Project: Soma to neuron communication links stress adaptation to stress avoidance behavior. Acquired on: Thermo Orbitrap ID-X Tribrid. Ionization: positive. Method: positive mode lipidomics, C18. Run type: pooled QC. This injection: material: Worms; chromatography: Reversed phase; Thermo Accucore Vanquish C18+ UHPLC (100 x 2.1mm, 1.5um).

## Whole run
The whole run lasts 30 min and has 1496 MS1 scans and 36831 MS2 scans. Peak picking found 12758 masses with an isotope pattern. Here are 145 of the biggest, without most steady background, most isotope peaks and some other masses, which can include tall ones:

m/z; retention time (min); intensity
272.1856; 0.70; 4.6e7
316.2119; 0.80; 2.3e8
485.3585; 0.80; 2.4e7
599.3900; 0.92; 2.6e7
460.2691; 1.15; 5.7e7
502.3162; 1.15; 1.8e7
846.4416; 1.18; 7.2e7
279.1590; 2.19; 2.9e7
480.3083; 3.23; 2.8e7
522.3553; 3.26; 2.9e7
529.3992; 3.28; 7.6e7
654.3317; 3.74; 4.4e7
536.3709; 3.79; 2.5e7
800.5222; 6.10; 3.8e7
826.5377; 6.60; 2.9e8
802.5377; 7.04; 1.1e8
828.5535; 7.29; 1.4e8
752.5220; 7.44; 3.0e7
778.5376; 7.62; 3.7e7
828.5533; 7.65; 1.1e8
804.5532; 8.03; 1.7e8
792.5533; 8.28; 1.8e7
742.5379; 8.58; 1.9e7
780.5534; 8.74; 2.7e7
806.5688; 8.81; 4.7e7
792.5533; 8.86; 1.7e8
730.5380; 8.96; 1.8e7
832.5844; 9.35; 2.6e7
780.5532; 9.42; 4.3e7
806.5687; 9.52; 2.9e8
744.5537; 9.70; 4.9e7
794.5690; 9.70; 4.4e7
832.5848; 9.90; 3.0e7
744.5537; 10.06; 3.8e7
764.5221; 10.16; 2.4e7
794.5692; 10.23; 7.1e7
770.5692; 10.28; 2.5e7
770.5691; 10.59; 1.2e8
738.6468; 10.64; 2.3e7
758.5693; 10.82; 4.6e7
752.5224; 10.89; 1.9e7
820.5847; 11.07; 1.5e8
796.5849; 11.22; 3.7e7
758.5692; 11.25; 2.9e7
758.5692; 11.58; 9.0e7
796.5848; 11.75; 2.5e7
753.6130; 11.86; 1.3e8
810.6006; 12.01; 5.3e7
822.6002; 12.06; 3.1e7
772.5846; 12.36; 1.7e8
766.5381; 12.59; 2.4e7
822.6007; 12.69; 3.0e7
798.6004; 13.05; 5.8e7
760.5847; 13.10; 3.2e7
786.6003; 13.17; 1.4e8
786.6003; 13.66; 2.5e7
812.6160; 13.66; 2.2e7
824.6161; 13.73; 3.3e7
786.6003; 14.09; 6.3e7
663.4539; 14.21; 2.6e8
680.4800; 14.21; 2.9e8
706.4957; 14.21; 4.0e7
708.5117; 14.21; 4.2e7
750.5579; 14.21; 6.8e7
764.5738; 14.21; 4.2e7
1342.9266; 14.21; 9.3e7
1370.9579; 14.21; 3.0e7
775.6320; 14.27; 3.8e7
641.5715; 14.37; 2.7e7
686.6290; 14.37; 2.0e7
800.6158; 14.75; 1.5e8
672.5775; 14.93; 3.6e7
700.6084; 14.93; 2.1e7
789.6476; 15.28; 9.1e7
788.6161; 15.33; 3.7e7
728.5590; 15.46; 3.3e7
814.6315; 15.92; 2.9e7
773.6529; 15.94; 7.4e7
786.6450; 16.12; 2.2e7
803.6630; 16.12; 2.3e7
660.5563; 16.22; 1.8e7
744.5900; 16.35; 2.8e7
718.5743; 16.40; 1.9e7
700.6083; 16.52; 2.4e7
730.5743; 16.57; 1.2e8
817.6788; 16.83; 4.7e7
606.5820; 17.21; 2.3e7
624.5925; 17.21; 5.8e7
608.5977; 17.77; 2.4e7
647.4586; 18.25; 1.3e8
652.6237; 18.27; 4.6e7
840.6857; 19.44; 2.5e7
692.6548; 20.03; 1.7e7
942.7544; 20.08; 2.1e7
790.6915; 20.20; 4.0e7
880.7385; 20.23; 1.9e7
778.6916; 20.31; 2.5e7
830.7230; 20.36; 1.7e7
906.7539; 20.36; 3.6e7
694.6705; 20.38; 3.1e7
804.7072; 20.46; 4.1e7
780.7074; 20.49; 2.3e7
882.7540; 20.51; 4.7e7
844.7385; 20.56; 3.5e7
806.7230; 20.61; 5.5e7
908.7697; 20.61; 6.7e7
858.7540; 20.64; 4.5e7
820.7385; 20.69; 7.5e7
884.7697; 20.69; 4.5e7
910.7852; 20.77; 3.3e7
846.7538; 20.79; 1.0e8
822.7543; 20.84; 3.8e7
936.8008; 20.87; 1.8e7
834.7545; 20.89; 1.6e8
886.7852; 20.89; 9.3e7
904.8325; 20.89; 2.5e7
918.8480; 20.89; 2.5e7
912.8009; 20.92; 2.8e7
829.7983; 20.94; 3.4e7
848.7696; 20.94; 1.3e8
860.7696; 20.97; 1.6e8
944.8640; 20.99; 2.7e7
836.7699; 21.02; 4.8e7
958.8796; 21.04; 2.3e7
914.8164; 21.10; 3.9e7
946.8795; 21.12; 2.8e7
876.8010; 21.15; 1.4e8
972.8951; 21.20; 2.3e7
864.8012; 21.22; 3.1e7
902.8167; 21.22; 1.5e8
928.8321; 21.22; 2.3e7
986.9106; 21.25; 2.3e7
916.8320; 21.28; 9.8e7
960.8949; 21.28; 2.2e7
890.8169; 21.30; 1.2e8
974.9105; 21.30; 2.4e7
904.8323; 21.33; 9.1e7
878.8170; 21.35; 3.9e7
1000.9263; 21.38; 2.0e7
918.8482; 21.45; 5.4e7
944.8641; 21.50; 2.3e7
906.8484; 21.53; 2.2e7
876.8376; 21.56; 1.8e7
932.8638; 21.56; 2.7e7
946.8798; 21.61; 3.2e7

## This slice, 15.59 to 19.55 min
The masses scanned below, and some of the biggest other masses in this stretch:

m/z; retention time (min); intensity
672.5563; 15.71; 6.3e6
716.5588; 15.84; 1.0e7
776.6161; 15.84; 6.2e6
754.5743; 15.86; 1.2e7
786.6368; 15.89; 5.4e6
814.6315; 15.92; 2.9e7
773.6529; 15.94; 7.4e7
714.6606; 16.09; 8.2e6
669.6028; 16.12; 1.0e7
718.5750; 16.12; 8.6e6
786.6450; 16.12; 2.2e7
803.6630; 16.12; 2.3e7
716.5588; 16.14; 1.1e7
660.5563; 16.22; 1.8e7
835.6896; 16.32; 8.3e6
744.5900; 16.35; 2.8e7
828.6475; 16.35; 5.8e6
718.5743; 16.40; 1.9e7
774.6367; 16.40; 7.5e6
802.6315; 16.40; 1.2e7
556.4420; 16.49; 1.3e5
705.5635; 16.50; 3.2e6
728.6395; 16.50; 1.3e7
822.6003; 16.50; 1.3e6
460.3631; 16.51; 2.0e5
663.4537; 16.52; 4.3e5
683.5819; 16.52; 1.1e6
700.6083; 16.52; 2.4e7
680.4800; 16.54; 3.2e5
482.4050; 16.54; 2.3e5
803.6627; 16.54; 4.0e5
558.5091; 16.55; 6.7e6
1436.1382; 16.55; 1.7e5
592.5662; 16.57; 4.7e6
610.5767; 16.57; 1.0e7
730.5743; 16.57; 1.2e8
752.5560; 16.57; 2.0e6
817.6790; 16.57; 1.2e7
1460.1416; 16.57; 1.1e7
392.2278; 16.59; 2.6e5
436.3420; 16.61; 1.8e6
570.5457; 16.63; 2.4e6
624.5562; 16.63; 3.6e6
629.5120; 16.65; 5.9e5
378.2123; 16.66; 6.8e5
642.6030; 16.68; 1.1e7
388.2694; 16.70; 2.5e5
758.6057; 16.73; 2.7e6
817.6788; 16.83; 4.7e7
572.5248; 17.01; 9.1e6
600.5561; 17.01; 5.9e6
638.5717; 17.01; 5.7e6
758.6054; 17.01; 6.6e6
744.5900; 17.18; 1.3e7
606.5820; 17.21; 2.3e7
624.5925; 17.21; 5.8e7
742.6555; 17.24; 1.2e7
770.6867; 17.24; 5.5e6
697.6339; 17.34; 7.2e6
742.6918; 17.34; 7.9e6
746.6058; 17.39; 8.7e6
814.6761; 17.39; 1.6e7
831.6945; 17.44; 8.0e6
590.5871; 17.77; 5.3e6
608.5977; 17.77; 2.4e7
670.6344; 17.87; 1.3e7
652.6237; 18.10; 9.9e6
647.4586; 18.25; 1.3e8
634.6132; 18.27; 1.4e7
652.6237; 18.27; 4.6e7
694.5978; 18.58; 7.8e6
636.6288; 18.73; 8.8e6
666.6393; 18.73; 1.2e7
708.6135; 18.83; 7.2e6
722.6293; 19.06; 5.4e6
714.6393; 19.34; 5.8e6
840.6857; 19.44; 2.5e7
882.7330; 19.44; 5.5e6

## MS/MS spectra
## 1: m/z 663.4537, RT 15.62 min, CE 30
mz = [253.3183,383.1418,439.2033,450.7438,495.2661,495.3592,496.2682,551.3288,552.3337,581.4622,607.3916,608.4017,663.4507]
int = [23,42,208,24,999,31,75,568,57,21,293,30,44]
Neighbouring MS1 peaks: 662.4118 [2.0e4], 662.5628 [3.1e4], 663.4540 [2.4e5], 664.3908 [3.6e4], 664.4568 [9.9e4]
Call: Peaks explained: 607.3916 C38H56O4P+, 551.3288 C34H48O4P+, 495.2661 C30H40O4P+, 439.2033 C26H32O4P+. Tris(2,4-di-tert-butylphenyl)phosphate, C42H63O4P, [M+H]+, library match (level 2). SMILES CC(C)(C)c1ccc(OP(=O)(Oc2ccc(C(C)(C)C)cc2C(C)(C)C)Oc2ccc(C(C)(C)C)cc2C(C)(C)C)c(C(C)(C)C)c1. Belongs to Organic acids and derivatives / Organic phosphoric acids and derivatives.

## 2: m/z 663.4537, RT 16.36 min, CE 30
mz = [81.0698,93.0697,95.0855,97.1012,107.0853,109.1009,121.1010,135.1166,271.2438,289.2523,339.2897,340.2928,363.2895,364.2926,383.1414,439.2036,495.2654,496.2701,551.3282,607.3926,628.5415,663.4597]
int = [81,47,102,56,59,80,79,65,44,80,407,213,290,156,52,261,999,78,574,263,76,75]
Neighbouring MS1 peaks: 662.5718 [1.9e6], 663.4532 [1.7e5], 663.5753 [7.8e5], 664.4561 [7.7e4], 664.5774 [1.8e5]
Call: Assigned product ions: 551.3282 C34H48O4P+, 495.2654 C30H40O4P+, 439.2036 C26H32O4P+, 95.0855 C7H11+. C42H64O4P+; most likely C42H63O4P as [M+H]+. No structure assigned.
Chance of each structure for C42H63O4P [M+H]+:
0.28 Tris(2,4-di-tert-butylphenyl)phosphate, CC(C)(C)c1ccc(OP(=O)(Oc2ccc(C(C)(C)C)cc2C(C)(C)C)Oc2ccc(C(C)(C)C)cc2C(C)(C)C)c(C(C)(C)C)c1
0.04 tris(3,5-ditert-butylphenyl) phosphate, CC(C)(C)c1cc(OP(=O)(Oc2cc(C(C)(C)C)cc(C(C)(C)C)c2)Oc2cc(C(C)(C)C)cc(C(C)(C)C)c2)cc(C(C)(C)C)c1
0.03 tris(2,5-ditert-butylphenyl) phosphate, CC(C)(C)c1ccc(C(C)(C)C)c(OP(=O)(Oc2cc(C(C)(C)C)ccc2C(C)(C)C)Oc2cc(C(C)(C)C)ccc2C(C)(C)C)c1
0.65 none of these

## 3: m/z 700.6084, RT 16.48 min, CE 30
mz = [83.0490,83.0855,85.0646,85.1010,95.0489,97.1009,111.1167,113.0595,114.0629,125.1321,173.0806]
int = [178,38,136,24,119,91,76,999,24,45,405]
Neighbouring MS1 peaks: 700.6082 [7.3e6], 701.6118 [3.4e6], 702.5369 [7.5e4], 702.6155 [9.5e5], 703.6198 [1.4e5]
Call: Peaks explained: 173.0806 C8H13O4+, 113.0595 C6H9O2+, 83.0490 C5H7O+. The ion is C41H82NO7+.

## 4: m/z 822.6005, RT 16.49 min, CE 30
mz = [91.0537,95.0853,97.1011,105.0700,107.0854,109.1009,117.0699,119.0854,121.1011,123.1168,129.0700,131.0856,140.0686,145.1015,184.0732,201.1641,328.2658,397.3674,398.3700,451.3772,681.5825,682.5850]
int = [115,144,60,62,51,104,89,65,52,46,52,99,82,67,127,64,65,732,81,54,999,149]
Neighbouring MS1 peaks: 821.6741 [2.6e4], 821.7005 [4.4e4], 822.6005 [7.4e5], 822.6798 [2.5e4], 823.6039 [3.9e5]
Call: Peaks explained: 681.5825 C45H77O4+, 397.3674 C25H49O3+, 184.0732 C5H15NO4P+, 95.0853 C7H11+. The ion is C47H85NO8P+. Class: Glycerophospholipids.

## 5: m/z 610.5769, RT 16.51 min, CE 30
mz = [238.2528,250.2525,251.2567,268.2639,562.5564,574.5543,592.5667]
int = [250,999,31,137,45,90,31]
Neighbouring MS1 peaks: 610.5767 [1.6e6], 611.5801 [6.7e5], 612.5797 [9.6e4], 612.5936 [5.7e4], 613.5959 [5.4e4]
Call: Assigned ions: 268.2639 C17H34NO+, 250.2525 C17H32N+, 238.2528 C16H32N+. Lipid Cer 38:1;O3 (C38H75NO4, [M+H]+); chains and positions are not fixed.

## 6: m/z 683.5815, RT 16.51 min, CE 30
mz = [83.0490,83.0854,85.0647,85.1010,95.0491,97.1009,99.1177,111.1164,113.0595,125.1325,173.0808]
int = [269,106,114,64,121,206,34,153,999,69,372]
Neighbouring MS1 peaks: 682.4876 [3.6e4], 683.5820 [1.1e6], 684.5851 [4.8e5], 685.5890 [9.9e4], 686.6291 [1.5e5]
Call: Appears at about the same time as scan 3, and together they fit one molecule, C41H78O7, as [M+NH4]+ there and [M+H]+ here. So this ion is probably C41H79O7+.

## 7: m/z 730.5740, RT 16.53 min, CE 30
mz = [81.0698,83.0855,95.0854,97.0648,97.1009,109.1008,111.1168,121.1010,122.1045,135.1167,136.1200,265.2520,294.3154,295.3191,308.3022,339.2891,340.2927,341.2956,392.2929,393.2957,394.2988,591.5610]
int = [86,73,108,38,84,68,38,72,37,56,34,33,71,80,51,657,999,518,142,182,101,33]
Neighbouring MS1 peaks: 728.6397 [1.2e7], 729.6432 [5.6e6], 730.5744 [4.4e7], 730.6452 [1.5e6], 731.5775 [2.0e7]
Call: Assigned product ions: 392.2929 C20H43NO4P+, 339.2891 C21H39O3+. The ion is C41H81NO7P+. Class: Glycerophospholipids.

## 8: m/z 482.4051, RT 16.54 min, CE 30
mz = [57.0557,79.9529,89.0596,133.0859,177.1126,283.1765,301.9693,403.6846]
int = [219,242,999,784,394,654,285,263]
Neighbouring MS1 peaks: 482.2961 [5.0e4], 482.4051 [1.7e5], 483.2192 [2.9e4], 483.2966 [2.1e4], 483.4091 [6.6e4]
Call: C25H56NO7+; most likely C25H52O7 as [M+NH4]+. No structure assigned. Class: Organooxygen compounds. This scan alone may not settle the call.

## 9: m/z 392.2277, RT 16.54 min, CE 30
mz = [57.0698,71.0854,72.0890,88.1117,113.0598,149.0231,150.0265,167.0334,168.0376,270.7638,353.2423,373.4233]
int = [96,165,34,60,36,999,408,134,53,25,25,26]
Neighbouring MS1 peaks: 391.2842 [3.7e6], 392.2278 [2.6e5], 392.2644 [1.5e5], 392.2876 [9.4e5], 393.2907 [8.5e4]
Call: Best ion formula, uncertain: C18H34NO8+. This spectrum alone may not be enough to confirm it. The spectrum may be mixed.

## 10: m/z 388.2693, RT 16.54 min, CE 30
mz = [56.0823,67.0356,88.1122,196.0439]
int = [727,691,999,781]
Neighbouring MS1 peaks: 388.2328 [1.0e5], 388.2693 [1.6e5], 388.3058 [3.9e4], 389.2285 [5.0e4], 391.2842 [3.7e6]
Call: Best ion formula, uncertain: C20H38NO6+. Another ion of the same compound would help confirm this. Some main peaks are unassigned, so the spectrum may be mixed. The spectrum may be mixed.

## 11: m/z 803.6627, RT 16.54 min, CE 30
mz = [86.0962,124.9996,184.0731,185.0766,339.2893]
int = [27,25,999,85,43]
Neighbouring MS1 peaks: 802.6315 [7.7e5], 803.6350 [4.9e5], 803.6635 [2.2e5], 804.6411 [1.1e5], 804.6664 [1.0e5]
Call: Peaks explained: 339.2893 C21H39O3+, 184.0731 C5H15NO4P+. Best ion formula, uncertain: C45H92N2O7P+. The spectrum may be mixed.

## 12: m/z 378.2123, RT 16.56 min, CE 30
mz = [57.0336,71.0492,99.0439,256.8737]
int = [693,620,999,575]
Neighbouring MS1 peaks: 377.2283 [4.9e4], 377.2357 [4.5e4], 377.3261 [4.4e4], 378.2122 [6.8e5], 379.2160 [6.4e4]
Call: Peaks explained: 99.0439 C5H7O2+, 57.0336 C3H5O+. Best ion formula, uncertain: C17H32NO8+.
Chance of each structure for C17H28O8 [M+NH4]+:
0.18 C(OCC(COCC1CO1)(COCC1CO1)COCC1CO1)C1CO1
0.05 CC(=O)CCC(=O)OCCCCOC(=O)CCC1(C)OCC(CO)O1
0.77 none of these

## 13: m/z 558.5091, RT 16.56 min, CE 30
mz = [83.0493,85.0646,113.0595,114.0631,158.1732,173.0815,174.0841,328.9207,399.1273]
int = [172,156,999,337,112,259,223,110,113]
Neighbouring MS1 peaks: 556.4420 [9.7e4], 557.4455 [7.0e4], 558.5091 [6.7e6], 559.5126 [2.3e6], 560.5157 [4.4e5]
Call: Best ion formula, uncertain: C33H68NO5+. This scan alone may not settle the call.

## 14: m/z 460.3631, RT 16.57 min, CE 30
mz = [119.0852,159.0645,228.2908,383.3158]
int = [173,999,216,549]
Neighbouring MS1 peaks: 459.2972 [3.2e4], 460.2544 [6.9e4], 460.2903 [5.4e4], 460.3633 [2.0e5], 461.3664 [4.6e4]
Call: Assigned ions: 383.3158 C23H43O4+, 159.0645 C7H11O4+, 119.0852 C9H11+. Best ion formula, uncertain: C25H50NO6+.

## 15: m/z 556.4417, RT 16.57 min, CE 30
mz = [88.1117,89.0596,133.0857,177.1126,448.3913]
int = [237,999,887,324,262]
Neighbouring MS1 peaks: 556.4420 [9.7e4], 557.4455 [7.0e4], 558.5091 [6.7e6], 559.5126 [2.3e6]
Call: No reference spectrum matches. No formula scored well. By mass alone: 133.0857 C6H13O3+, 89.0596 C4H9O2+, 88.1117 C5H14N+. Possible markers: 133.0857 (polyethylene glycol unit), 89.0596 (polyethylene glycol unit).

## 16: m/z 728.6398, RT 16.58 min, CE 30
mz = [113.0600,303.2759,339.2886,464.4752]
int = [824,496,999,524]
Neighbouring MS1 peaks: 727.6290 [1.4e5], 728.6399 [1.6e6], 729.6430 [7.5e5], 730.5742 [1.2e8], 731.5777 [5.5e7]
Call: Best ion formula, uncertain: C43H86NO7+. This scan alone may not settle the call.

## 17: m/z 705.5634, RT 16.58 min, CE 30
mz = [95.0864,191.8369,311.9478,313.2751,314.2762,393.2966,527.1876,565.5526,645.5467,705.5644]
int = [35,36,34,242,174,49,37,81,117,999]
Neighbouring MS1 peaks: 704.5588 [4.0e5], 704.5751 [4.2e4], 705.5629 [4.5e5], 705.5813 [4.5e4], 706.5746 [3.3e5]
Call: Appears at about the same time as scan 3, and together they fit one molecule, C41H78O7, as [M+NH4]+ there and [M+Na]+ here. Without that clue: Best ion formula, uncertain: C39H79NO7P+. What was isolated is the M+1 isotope of that ion.

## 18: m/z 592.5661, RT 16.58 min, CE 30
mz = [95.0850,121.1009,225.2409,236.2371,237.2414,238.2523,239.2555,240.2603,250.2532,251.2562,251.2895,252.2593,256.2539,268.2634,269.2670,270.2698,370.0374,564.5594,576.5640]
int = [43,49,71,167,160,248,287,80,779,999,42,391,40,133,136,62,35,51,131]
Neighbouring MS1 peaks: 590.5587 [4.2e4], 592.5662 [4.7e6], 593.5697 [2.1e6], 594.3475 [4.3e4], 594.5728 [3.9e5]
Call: Elutes with scan 5, and together they fit one molecule, C38H75NO4, as [M+H]+ there and [M+H-H2O]+ here. The ion is then C38H74NO3+.

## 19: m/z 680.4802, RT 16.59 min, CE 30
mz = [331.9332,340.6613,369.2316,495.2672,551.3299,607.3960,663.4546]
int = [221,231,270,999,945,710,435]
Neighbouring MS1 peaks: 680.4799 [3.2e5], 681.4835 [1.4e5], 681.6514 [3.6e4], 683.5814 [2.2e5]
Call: The ion is C42H67NO4P+.

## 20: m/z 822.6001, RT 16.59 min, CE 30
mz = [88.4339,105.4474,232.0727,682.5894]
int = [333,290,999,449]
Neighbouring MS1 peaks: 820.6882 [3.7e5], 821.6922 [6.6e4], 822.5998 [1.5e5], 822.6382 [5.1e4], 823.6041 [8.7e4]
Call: Best ion formula, uncertain: C47H85NO8P+.

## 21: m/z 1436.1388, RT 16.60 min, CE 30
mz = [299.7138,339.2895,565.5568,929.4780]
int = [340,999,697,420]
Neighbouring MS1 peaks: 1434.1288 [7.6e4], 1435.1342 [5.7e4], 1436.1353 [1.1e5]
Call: Best ion formula, uncertain: C80H161N2O14P2+. Another ion of the same compound would help confirm this. Some main peaks are unassigned, so the spectrum may be mixed.

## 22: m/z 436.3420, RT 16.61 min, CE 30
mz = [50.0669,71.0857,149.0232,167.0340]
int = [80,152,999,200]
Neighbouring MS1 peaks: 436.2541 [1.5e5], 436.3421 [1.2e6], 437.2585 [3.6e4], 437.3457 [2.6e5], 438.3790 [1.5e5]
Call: Fragment formulas: 167.0340 C8H7O4+, 149.0232 C8H5O3+. C26H46NO4+; most likely C26H42O4 as [M+NH4]+. No structure assigned. Class: Benzene and substituted derivatives.
Chance of each structure for C26H42O4 [M+NH4]+:
0.11 Dinonyl phthalate, CCCCCCCCCOC(=O)c1ccccc1C(=O)OCCCCCCCCC
0.05 Octyl decyl phthalate, CCCCCCCCCCOC(=O)c1ccccc1C(=O)OCCCCCCCC
0.04 1-O-heptyl 2-O-undecyl benzene-1,2-dicarboxylate, CCCCCCCCCCCOC(=O)c1ccccc1C(=O)OCCCCCCC
0.03 bis(2-ethylheptyl) benzene-1,2-dicarboxylate, CCCCCC(CC)COC(=O)c1ccccc1C(=O)OCC(CC)CCCCC
0.77 none of these

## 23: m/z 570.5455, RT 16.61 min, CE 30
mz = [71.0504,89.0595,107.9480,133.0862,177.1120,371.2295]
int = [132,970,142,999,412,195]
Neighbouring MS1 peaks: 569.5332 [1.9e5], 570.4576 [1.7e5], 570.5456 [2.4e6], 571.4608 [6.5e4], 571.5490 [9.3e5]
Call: Best ion formula, uncertain: C35H72NO4+. This scan alone may not settle the call.

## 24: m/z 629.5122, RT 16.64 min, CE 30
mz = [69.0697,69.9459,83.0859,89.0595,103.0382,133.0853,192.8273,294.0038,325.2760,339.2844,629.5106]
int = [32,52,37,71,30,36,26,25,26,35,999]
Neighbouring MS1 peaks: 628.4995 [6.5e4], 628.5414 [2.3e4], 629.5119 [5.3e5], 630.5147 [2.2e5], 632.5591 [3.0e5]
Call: Best ion formula, uncertain: C38H70NaO5+.

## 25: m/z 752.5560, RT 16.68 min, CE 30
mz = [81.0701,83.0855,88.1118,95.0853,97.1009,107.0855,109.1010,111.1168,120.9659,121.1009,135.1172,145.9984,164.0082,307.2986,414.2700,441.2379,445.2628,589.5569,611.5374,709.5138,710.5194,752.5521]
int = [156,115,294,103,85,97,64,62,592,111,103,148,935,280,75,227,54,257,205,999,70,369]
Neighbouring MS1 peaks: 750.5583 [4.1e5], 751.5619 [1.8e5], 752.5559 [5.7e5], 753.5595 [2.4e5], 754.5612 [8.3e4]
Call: Appears at about the same time as scan 7, and the two masses fit one molecule, C41H80NO7P, as [M+H]+ there and [M+Na]+ here. Likely the lipid PE O-36:2 (C41H80NO7P, [M+Na]+). Another ion of the same compound would help confirm this.

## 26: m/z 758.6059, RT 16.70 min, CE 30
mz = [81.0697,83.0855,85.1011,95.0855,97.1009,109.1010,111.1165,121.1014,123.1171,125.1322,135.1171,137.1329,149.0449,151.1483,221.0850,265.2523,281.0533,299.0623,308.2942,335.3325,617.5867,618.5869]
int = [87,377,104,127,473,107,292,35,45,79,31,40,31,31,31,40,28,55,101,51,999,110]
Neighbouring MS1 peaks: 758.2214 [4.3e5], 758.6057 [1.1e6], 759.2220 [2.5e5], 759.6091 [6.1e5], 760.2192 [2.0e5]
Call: Fragment formulas: 617.5867 C41H77O3+, 97.1009 C7H13+. Lipid PE O-38:2 (C43H84NO7P, [M+H]+); chains and positions are not fixed.

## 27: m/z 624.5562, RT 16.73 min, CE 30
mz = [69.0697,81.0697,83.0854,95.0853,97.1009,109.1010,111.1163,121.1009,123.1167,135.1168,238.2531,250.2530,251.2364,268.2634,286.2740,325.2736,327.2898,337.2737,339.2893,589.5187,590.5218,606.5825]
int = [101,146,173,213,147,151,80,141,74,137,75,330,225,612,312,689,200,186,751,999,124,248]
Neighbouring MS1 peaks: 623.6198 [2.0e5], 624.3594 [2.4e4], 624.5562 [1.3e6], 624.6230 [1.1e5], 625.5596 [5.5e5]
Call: Fragment formulas: 589.5187 C38H69O4+, 339.2893 C21H39O3+, 325.2736 C20H37O3+, 286.2740 C17H36NO2+, 268.2634 C17H34NO+, 250.2530 C17H32N+. The ion is C38H74NO5+. Class: Glycerolipids.

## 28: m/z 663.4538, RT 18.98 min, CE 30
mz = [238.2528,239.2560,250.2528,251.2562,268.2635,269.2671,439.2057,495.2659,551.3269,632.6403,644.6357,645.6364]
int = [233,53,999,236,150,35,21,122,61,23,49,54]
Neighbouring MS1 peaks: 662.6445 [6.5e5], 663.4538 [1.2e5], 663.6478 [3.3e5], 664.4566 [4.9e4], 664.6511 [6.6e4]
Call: Fragments: 551.3269 C34H48O4P+, 495.2659 C30H40O4P+. Best ion formula, uncertain: C42H64O4P+. Some main peaks are unassigned, so the spectrum may be mixed. The spectrum may be mixed.

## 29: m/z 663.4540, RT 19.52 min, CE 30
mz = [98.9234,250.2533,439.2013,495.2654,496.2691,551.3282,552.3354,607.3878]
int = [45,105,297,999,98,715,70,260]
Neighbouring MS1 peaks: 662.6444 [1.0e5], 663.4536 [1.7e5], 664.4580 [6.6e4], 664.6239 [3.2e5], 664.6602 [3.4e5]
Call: Likely Tris(2,4-di-tert-butylphenyl)phosphate, CC(C)(C)c1ccc(OP(=O)(Oc2ccc(C(C)(C)C)cc2C(C)(C)C)Oc2ccc(C(C)(C)C)cc2C(C)(C)C)c(C(C)(C)C)c1 (C42H63O4P, [M+H]+).
Chance of each structure for C42H63O4P [M+H]+:
0.82 Tris(2,4-di-tert-butylphenyl)phosphate, CC(C)(C)c1ccc(OP(=O)(Oc2ccc(C(C)(C)C)cc2C(C)(C)C)Oc2ccc(C(C)(C)C)cc2C(C)(C)C)c(C(C)(C)C)c1
0.18 none of these

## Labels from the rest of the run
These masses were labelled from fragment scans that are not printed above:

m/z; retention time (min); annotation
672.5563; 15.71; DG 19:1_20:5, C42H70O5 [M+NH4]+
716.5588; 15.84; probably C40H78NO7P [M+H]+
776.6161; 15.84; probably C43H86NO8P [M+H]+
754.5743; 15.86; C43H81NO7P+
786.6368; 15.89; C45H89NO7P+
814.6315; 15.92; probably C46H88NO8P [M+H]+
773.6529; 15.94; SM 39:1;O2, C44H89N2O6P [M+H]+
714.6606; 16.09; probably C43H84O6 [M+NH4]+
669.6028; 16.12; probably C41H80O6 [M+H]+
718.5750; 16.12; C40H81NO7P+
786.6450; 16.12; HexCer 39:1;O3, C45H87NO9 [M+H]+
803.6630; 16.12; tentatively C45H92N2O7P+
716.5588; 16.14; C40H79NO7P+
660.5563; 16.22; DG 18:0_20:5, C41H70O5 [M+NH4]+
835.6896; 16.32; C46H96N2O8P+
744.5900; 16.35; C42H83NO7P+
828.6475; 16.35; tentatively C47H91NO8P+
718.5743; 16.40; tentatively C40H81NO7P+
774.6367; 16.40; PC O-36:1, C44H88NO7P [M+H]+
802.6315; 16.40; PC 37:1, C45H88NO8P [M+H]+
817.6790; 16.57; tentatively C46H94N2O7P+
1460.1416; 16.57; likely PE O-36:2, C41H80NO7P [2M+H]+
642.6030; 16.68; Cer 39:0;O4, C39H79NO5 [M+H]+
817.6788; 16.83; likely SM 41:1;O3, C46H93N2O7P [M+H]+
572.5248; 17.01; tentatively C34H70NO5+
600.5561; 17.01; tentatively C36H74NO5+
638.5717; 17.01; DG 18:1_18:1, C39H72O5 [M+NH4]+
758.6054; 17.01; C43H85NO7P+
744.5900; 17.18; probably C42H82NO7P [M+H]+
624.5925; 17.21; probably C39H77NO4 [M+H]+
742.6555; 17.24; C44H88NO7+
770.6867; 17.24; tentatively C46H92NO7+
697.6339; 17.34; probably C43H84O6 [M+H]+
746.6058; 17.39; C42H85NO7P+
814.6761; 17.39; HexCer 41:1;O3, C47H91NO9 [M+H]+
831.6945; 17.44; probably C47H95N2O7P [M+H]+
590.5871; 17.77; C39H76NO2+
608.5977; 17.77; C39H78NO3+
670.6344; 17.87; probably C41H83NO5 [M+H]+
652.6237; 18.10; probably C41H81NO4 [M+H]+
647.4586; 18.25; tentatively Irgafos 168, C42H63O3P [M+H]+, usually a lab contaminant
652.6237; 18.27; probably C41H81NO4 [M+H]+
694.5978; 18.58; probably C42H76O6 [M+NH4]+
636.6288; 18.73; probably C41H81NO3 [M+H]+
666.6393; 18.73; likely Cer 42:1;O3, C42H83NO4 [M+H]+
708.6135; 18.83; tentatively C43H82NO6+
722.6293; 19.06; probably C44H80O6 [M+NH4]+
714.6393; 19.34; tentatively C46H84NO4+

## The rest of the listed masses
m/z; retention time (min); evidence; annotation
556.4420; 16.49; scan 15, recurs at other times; no label (perhaps background, or a peak's tail)
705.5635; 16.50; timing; probably [M+Na]+ of the molecule that gives 700.6083 (C41H78O7)
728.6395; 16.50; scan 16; tentatively C43H86NO7+
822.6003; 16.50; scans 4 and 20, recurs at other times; C47H85NO8P+ (perhaps background, or a peak's tail)
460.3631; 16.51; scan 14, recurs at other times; tentatively C25H50NO6+ (perhaps background, or a peak's tail)
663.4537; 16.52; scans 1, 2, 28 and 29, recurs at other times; putatively Tris(2,4-di-tert-butylphenyl)phosphate, C42H63O4P [M+H]+, usually a lab contaminant (perhaps background, or a peak's tail)
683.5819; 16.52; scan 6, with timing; probably [M+H]+ of the molecule that gives 700.6083 (C41H78O7)
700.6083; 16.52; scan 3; C41H82NO7+, which with 683.5819 and 705.5635 fits [M+NH4]+ of C41H78O7
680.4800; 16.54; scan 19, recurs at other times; probably C42H67NO4P+ (perhaps background, or a peak's tail)
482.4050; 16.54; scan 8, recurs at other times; probably C25H52O7 [M+NH4]+ (perhaps background, or a peak's tail)
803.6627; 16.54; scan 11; tentatively C45H92N2O7P+ (the spectrum may be mixed)
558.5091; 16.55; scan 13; tentatively C33H68NO5+
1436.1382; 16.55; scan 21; tentatively C80H161N2O14P2+ (the spectrum may be mixed)
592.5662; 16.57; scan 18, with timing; probably [M+H-H2O]+ of the molecule that gives 610.5767 (Cer 38:1;O3)
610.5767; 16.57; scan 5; Cer 38:1;O3, C38H75NO4 [M+H]+
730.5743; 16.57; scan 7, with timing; probably [M+H]+ of the molecule that gives 752.5560 (likely PE O-36:2)
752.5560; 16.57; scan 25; likely PE O-36:2, C41H80NO7P [M+Na]+
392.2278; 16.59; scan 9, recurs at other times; tentatively C18H34NO8+ (the spectrum may be mixed) (perhaps background, or a peak's tail)
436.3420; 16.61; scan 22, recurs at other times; probably C26H42O4 [M+NH4]+ (perhaps background, or a peak's tail)
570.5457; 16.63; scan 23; tentatively C35H72NO4+
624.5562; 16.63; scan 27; C38H74NO5+
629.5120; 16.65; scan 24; tentatively C38H70NaO5+
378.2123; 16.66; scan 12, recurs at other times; tentatively C17H32NO8+ (perhaps background, or a peak's tail)
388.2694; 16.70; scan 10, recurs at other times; tentatively C20H38NO6+ (the spectrum may be mixed) (perhaps background, or a peak's tail)
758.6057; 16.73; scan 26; PE O-38:2, C43H84NO7P [M+H]+
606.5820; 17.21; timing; probably [M+H-H2O]+ of the molecule that gives 624.5925 (C39H77NO4)
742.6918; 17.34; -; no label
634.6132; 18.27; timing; probably [M+H-H2O]+ of the molecule that gives 652.6237 (C41H81NO4)
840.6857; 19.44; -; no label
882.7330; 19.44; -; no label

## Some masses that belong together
- At 16.52 min, 3 masses probably come from one molecule, C41H78O7: 700.6083 [M+NH4]+, 683.5819 [M+H]+ and 705.5635 [M+Na]+.
- At 16.57 min, 2 masses probably come from one molecule, Cer 38:1;O3 (C38H75NO4): 610.5767 [M+H]+ and 592.5662 [M+H-H2O]+.
- At 16.57 min, 2 masses probably come from one molecule, likely PE O-36:2 (C41H80NO7P): 752.5560 [M+Na]+ and 730.5743 [M+H]+.
- At 17.21 min, 2 masses probably come from one molecule, C39H77NO4: 624.5925 [M+H]+ and 606.5820 [M+H-H2O]+.
- At 18.27 min, 2 masses probably come from one molecule, C41H81NO4: 652.6237 [M+H]+ and 634.6132 [M+H-H2O]+.